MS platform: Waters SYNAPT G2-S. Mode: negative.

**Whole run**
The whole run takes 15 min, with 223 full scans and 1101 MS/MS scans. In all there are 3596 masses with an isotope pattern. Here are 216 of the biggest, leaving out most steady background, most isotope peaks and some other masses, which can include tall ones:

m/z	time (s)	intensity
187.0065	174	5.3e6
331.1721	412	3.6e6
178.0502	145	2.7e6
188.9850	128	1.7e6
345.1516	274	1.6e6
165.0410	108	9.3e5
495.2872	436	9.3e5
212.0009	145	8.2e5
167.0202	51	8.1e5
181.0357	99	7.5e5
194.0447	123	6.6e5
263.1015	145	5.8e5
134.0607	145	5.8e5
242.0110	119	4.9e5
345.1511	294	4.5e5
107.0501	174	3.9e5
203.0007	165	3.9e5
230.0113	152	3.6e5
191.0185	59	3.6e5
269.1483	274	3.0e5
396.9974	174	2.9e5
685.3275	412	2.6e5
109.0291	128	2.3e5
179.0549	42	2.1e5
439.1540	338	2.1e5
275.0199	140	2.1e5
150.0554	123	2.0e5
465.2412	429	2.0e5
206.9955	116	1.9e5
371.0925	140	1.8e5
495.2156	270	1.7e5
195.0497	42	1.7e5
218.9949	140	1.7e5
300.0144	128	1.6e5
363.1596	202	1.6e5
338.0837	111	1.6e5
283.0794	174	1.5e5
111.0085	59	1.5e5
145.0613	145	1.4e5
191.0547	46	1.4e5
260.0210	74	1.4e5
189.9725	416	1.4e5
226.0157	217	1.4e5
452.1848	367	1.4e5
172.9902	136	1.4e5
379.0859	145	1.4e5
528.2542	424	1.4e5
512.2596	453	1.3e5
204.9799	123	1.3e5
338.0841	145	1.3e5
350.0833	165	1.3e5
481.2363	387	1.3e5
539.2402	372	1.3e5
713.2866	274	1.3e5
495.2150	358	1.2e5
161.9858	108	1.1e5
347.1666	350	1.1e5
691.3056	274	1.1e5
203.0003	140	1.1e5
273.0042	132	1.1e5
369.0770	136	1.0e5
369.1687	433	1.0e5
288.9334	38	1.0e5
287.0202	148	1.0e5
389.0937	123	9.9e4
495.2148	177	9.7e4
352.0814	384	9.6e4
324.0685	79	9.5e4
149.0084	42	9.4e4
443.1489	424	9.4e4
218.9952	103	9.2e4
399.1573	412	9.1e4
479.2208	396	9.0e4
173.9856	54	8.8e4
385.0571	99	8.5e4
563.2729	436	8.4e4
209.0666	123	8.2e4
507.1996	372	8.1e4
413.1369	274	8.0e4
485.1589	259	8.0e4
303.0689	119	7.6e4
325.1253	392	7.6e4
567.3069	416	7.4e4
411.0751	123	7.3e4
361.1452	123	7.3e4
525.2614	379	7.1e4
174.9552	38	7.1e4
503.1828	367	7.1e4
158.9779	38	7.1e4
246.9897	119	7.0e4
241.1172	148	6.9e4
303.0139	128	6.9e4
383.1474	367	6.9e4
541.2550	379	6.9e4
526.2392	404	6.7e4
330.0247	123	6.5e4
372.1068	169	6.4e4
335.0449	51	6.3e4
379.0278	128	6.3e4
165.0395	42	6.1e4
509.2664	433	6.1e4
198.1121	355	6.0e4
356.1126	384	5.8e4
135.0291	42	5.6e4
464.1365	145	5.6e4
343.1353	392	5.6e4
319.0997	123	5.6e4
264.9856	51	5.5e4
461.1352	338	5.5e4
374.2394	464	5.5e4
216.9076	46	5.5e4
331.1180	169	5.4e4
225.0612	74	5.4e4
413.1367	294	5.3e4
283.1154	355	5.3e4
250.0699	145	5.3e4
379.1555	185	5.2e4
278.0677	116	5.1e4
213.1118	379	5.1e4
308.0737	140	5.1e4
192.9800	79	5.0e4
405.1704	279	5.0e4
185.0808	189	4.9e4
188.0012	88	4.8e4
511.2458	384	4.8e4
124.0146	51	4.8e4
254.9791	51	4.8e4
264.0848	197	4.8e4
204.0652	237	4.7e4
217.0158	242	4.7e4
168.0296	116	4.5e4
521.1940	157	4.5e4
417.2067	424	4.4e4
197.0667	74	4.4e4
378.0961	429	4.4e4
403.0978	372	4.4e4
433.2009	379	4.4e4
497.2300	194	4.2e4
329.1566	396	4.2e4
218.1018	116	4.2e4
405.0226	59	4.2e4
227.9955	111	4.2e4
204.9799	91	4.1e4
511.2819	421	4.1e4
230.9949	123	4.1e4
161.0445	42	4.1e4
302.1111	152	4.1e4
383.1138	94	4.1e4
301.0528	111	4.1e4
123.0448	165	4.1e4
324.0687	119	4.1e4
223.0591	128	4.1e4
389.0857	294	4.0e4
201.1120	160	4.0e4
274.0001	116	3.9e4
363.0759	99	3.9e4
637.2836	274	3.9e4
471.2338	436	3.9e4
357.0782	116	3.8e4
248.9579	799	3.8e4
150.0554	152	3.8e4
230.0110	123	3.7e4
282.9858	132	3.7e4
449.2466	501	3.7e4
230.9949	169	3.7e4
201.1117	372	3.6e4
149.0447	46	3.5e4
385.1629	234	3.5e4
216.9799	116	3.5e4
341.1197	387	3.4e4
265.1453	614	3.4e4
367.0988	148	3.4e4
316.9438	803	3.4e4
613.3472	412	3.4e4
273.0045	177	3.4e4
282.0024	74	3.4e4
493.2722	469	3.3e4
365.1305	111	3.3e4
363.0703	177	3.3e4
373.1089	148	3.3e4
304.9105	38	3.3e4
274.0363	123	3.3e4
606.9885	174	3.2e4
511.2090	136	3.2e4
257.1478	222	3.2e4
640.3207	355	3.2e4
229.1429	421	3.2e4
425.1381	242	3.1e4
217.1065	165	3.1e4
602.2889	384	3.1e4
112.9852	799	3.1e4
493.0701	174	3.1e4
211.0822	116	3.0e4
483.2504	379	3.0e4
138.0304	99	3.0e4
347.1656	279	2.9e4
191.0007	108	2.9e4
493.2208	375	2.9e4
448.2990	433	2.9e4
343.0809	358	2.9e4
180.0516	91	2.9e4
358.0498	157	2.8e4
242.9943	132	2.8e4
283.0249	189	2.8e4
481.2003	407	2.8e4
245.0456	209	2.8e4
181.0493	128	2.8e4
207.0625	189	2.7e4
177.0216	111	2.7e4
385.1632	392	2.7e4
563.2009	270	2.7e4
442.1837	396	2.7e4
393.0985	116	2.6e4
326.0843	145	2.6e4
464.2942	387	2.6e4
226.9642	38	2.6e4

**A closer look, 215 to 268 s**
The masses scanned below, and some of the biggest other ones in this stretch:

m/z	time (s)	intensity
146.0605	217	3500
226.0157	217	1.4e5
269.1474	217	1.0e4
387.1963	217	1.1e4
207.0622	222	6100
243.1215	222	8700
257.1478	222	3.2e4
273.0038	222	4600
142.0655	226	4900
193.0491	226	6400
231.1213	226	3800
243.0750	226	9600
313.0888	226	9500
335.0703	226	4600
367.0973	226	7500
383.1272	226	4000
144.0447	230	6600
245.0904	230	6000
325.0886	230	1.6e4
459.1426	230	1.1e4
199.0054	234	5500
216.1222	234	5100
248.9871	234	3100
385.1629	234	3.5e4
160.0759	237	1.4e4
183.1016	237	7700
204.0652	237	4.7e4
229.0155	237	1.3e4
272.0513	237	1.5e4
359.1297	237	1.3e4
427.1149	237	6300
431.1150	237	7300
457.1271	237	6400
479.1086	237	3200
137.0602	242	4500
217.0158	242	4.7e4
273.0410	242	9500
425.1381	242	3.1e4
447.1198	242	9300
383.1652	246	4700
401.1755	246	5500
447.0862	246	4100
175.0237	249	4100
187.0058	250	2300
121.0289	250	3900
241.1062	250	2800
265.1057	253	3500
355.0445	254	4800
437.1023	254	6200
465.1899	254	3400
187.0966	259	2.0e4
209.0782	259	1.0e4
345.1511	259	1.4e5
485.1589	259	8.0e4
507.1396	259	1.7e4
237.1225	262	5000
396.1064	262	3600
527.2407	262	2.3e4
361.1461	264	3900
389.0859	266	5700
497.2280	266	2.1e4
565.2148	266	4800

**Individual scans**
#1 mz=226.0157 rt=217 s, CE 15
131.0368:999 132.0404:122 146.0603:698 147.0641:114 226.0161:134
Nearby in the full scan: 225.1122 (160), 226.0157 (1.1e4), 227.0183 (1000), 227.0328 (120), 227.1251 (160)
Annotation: C9H8NO4S-; most likely C9H9NO4S as [M-H]-. No structure assigned. Estimated probability 0.78.
Candidates for C9H9NO4S [M-H]-, with the chance of each:
0.08 Cn1ccc2cc(OS(=O)(=O)O)ccc21 (in silico)
0.04 Cn1cc(OS(=O)(=O)O)c2ccccc21 (in silico)
0.88 something else
Fragment ions:
146.0603 C9H8NO- (SO3 lost)
226.0161 C9H8NO4S- precursor

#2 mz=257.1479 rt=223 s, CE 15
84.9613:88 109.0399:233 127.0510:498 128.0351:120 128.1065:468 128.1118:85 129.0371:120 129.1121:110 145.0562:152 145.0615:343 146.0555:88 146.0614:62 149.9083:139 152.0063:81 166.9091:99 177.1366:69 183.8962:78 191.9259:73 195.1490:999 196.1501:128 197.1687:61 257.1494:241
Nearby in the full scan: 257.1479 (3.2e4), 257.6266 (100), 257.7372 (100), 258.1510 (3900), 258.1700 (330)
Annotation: Losses from the precursor: C5H7NO3 to 128.1065. No confident formula. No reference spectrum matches.

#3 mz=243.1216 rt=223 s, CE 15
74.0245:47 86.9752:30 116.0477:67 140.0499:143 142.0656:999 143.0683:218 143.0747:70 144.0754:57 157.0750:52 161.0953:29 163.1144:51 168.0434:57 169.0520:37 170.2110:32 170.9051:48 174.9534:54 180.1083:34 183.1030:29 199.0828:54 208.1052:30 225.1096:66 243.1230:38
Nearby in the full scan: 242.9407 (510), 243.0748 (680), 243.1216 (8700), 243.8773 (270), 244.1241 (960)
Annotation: Composition C12H19O5-; not identified further. A better scan would help confirm this. Much of the strong signal is not assigned to this ion.

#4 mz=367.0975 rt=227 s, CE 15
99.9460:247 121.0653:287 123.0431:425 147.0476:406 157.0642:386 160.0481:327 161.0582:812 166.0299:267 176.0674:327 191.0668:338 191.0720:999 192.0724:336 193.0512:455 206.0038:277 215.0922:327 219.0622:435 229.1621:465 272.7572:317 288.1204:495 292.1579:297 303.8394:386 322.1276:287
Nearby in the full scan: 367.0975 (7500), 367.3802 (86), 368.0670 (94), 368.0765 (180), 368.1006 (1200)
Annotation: Losses from the precursor: C6H8O6 to 191.0668. No confident formula. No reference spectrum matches.

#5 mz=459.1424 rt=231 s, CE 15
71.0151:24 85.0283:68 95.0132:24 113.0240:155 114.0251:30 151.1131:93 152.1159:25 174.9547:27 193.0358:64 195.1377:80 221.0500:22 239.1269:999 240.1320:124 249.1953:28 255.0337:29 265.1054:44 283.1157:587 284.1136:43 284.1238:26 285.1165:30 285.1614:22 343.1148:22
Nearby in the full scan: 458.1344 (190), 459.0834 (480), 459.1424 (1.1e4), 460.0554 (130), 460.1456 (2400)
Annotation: Tentative formulas, best first: C19H27N2O9S-, score 0.16. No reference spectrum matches.

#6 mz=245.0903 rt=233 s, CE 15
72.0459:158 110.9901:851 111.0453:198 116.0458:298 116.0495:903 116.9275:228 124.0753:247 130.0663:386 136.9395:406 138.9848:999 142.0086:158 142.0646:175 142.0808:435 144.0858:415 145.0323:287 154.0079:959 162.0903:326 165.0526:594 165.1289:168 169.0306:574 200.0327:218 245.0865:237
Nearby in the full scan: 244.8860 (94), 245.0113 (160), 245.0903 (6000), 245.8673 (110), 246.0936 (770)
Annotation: Losses from the precursor: C2H7N to 200.0327. No confident formula. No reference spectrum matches.

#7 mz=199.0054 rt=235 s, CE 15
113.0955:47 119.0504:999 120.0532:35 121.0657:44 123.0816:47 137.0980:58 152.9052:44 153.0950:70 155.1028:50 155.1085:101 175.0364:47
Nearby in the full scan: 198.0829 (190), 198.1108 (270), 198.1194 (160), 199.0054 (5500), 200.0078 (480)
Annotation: C8H7O4S-; most likely C8H8O4S as [M-H]-. No structure assigned. A better scan would help confirm this. Estimated probability 0.74.
Candidates for C8H8O4S [M-H]-, with the chance of each:
0.15 4-vinylphenol sulfate, C=Cc1ccc(OS(=O)(=O)O)cc1
0.85 something else
Fragment ions:
119.0504 C8H7O- (SO3 lost)

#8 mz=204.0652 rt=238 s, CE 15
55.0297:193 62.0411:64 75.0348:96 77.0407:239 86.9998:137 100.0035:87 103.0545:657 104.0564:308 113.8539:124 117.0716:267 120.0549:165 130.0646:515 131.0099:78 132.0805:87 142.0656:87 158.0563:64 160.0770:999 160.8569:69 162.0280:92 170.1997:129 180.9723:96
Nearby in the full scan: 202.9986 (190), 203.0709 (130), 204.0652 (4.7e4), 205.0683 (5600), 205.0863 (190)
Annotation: [M-H]- of C11H11NO3; best candidate, uncertain: N-Cinnamoylglycine, O=C(O)CNC(=O)C=Cc1ccccc1. Estimated probability 0.52.
Candidates for C11H11NO3 [M-H]-, with the chance of each:
0.52 N-Cinnamoylglycine, O=C(O)CNC(=O)C=Cc1ccccc1
0.48 something else
Fragment ions:
77.0407 C6H5-
100.0035 C3H2NO3-
103.0545 C8H7-
117.0716 C9H9- (C2HNO3 lost)
142.0656 C10H8N- (CH2O3 lost)
160.0770 C10H10NO- (CO2 lost)

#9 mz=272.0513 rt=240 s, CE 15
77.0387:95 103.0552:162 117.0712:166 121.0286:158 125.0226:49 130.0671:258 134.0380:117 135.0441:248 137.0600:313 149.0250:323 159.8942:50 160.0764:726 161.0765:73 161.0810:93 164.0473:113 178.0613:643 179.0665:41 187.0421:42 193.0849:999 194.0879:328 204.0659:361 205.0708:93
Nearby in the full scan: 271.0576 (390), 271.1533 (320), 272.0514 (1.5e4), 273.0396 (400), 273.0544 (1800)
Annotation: Elutes with scan 8, and the two masses fit one molecule, C11H11NO3, as [M-H]- there and [M-H+HCOONa]- here. Without that clue: No confident formula. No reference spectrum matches.

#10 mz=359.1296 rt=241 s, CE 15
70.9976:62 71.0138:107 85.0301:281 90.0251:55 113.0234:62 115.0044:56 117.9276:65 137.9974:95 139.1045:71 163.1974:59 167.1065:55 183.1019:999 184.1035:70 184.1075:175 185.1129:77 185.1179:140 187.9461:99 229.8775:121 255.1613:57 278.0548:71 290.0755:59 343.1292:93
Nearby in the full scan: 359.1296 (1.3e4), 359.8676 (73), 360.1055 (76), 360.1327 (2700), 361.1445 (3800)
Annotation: No confident formula. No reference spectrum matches.

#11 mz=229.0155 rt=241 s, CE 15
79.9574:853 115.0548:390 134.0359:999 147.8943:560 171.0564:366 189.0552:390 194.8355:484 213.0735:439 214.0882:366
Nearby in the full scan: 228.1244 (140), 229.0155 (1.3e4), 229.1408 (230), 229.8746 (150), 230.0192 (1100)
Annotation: Composition C9H9O5S-; not identified further. A better scan would help confirm this. Much of the strong signal is not assigned to this ion.

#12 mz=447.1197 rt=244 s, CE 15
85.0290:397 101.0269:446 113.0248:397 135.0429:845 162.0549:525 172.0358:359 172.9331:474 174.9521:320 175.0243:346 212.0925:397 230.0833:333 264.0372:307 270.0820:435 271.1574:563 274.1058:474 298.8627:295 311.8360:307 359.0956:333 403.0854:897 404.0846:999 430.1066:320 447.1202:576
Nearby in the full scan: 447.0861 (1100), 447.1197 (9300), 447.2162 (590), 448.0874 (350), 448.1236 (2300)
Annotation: No confident formula. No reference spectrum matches.

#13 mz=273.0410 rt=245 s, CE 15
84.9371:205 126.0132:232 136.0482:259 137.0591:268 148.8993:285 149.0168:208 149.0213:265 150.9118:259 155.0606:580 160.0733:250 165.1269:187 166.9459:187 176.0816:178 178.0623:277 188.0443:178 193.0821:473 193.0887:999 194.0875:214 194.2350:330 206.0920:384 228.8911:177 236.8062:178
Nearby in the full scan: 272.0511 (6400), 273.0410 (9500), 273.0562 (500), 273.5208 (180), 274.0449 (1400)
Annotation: Ion formula probably C11H13O6S-. A better scan would help confirm this. Much of the strong signal is not assigned to this ion.

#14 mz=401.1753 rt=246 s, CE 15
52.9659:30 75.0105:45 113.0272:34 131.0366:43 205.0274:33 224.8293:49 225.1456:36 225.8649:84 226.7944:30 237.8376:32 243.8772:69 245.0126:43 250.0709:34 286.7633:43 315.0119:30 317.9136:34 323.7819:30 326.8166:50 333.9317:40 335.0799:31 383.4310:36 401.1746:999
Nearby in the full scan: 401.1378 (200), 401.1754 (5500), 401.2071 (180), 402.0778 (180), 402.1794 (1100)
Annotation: Losses from the precursor: C6H8O6 to 225.1456. No confident formula. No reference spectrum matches.

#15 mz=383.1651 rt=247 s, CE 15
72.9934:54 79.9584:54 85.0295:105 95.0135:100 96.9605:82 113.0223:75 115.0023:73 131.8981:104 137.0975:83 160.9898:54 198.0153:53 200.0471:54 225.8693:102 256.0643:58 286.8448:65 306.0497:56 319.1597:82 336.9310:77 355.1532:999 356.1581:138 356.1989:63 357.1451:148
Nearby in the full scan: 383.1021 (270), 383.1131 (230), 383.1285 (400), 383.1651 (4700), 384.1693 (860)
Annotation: No confident formula. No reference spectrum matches.

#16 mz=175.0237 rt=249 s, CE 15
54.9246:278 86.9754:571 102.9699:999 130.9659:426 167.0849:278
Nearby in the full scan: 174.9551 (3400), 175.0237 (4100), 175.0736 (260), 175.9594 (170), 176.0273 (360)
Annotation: Ion formula probably C6H7O6-. A better scan would help confirm this. Much of the strong signal is not assigned to this ion. The spectrum may be mixed.

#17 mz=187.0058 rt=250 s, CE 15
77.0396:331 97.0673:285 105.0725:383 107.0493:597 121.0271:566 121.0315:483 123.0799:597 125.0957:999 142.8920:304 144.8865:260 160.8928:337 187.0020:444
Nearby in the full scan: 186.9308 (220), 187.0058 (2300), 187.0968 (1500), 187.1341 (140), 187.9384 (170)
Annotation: Composition C7H7O4S-; not identified further. A better scan would help confirm this. Much of the strong signal is not assigned to this ion. The spectrum may be mixed.

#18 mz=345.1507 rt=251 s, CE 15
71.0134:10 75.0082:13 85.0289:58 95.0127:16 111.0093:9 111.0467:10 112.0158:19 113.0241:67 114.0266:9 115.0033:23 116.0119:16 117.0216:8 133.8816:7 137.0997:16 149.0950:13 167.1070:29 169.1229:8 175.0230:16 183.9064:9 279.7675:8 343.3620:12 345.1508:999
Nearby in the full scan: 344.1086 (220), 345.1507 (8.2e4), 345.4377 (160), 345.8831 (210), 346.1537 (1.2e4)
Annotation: No confident formula. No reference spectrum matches.

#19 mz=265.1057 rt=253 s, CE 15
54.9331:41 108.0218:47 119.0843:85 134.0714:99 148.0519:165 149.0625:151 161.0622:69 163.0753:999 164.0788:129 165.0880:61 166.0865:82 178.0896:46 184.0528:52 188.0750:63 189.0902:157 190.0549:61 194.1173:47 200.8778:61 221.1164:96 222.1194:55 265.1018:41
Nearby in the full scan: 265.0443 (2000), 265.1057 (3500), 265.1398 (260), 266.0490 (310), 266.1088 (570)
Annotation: Ion formula probably C14H17O5-. A better scan would help confirm this. Estimated probability 0.85.
Fragment ions:
161.0622 C10H9O2-
163.0753 C10H11O2-

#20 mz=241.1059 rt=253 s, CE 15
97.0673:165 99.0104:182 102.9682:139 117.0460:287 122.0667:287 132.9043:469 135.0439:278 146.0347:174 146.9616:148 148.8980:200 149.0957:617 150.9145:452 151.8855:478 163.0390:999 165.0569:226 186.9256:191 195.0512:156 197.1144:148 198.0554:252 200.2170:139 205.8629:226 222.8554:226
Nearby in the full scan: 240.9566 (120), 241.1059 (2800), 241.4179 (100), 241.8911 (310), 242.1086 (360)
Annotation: Ion formula probably C12H17O5-. A better scan would help confirm this. Much of the strong signal is not assigned to this ion.

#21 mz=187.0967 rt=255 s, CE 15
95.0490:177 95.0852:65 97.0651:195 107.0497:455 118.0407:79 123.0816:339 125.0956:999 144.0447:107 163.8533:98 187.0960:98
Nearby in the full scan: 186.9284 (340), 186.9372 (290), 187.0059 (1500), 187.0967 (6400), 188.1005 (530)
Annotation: C9H15O4-; most likely C9H16O4 as [M-H]-. No structure assigned. A better scan would help confirm this. Estimated probability 0.87.
Candidates for C9H16O4 [M-H]-, with the chance of each:
0.31 Azelaic acid, O=C(O)CCCCCCCC(=O)O
0.69 something else
Fragment ions:
95.0490 C6H7O- (C3H8O3 lost)
97.0651 C6H9O- (C3H6O3 lost)
107.0497 C7H7O-
123.0816 C8H11O- (CH2O2 + H2O lost)
187.0960 C9H15O4- precursor

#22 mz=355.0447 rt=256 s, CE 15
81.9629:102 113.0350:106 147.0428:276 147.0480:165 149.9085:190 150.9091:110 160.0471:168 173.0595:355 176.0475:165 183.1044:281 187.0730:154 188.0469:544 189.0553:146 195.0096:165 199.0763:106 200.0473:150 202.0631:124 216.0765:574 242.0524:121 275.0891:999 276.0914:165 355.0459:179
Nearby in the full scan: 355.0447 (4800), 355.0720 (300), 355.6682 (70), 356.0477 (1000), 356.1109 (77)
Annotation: Losses from the precursor: SO3 to 275.0891. No confident formula. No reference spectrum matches.

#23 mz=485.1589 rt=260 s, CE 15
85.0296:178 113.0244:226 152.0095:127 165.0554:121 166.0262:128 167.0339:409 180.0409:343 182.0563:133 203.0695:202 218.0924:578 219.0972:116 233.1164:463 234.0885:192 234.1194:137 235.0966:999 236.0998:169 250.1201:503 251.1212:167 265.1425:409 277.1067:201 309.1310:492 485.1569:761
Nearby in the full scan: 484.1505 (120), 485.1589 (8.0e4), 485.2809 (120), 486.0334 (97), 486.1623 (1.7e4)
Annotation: No confident formula. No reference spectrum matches.

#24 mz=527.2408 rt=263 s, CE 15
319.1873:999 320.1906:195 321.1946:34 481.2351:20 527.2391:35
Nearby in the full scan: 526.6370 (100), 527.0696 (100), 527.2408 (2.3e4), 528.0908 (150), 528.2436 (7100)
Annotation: Tentative formulas, best first: C28H35N2O8-, score 0.37; C25H39N2O8S-, score 0.13. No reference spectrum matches.

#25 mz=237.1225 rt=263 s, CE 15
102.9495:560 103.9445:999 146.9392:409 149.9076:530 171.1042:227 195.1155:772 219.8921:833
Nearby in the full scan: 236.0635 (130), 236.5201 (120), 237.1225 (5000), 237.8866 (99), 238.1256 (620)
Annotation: Ion formula probably C12H17N2O3-. A better scan would help confirm this. Much of the strong signal is not assigned to this ion.

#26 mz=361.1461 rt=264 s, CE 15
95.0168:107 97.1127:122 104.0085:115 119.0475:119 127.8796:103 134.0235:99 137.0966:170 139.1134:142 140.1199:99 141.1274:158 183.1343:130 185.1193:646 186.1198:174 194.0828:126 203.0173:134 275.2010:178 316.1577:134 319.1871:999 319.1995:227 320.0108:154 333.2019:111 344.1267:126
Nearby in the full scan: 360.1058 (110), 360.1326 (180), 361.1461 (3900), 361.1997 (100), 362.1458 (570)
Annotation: No confident formula. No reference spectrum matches.

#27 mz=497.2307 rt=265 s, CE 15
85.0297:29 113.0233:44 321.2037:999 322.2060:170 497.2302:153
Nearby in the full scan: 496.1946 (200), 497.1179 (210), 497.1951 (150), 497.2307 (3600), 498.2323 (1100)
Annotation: Ion formula probably C25H35O10-. What was isolated is the M+2 isotope of that ion.

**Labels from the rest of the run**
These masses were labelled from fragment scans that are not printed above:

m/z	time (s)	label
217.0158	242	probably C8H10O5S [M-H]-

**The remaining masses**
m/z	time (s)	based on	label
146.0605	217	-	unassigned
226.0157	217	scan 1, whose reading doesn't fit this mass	unassigned
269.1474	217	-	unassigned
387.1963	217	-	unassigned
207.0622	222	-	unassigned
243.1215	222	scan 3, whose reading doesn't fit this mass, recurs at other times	unassigned (perhaps background, or a peak's tail)
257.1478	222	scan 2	unassigned
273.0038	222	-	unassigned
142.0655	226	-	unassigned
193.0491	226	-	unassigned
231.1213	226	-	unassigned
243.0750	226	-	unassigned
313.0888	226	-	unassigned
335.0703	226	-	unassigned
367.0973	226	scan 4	unassigned
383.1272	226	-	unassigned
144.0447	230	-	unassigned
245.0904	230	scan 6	unassigned
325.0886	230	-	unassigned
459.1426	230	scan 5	unassigned
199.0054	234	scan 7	probably C8H8O4S [M-H]-
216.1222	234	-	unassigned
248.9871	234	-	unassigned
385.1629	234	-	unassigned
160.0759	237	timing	probably an in-source fragment of the molecule that gives 204.0652 (tentatively N-Cinnamoylglycine)
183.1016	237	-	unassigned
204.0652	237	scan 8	tentatively N-Cinnamoylglycine, C11H11NO3 [M-H]-
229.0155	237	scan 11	probably C9H9O5S- (the spectrum may be mixed)
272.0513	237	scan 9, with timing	probably [M-H+HCOONa]- of the molecule that gives 204.0652 (tentatively N-Cinnamoylglycine)
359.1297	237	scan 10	unassigned
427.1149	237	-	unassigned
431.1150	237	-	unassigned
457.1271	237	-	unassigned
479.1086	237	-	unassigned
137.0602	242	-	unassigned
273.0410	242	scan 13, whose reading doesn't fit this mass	unassigned
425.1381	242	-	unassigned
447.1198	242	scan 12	unassigned
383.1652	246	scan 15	unassigned
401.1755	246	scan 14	unassigned
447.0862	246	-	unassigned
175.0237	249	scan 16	tentatively C6H7O6- (the spectrum may be mixed)
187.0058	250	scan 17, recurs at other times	probably C7H7O4S- (the spectrum may be mixed) (perhaps background, or a peak's tail)
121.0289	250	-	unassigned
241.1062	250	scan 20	tentatively C12H17O5- (the spectrum may be mixed)
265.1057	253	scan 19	tentatively C14H17O5-
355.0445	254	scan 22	unassigned
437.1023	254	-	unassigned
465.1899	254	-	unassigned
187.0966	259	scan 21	probably C9H16O4 [M-H]-
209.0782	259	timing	probably [M+Na-2H]- of the molecule that gives 187.0966 (C9H16O4)
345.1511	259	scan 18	unassigned
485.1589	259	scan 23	unassigned
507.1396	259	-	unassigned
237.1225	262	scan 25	tentatively C12H17N2O3- (the spectrum may be mixed)
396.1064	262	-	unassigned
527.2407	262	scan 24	unassigned
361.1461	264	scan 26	unassigned
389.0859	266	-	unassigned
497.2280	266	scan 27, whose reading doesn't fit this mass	unassigned
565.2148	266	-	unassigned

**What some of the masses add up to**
- At 237 s, 3 masses probably come from one molecule, tentatively N-Cinnamoylglycine (C11H11NO3): 204.0652 [M-H]-, 272.0513 [M-H+HCOONa]- and 160.0759 fragment.
- At 259 s, 2 masses probably come from one molecule, C9H16O4: 187.0966 [M-H]- and 209.0782 [M+Na-2H]-.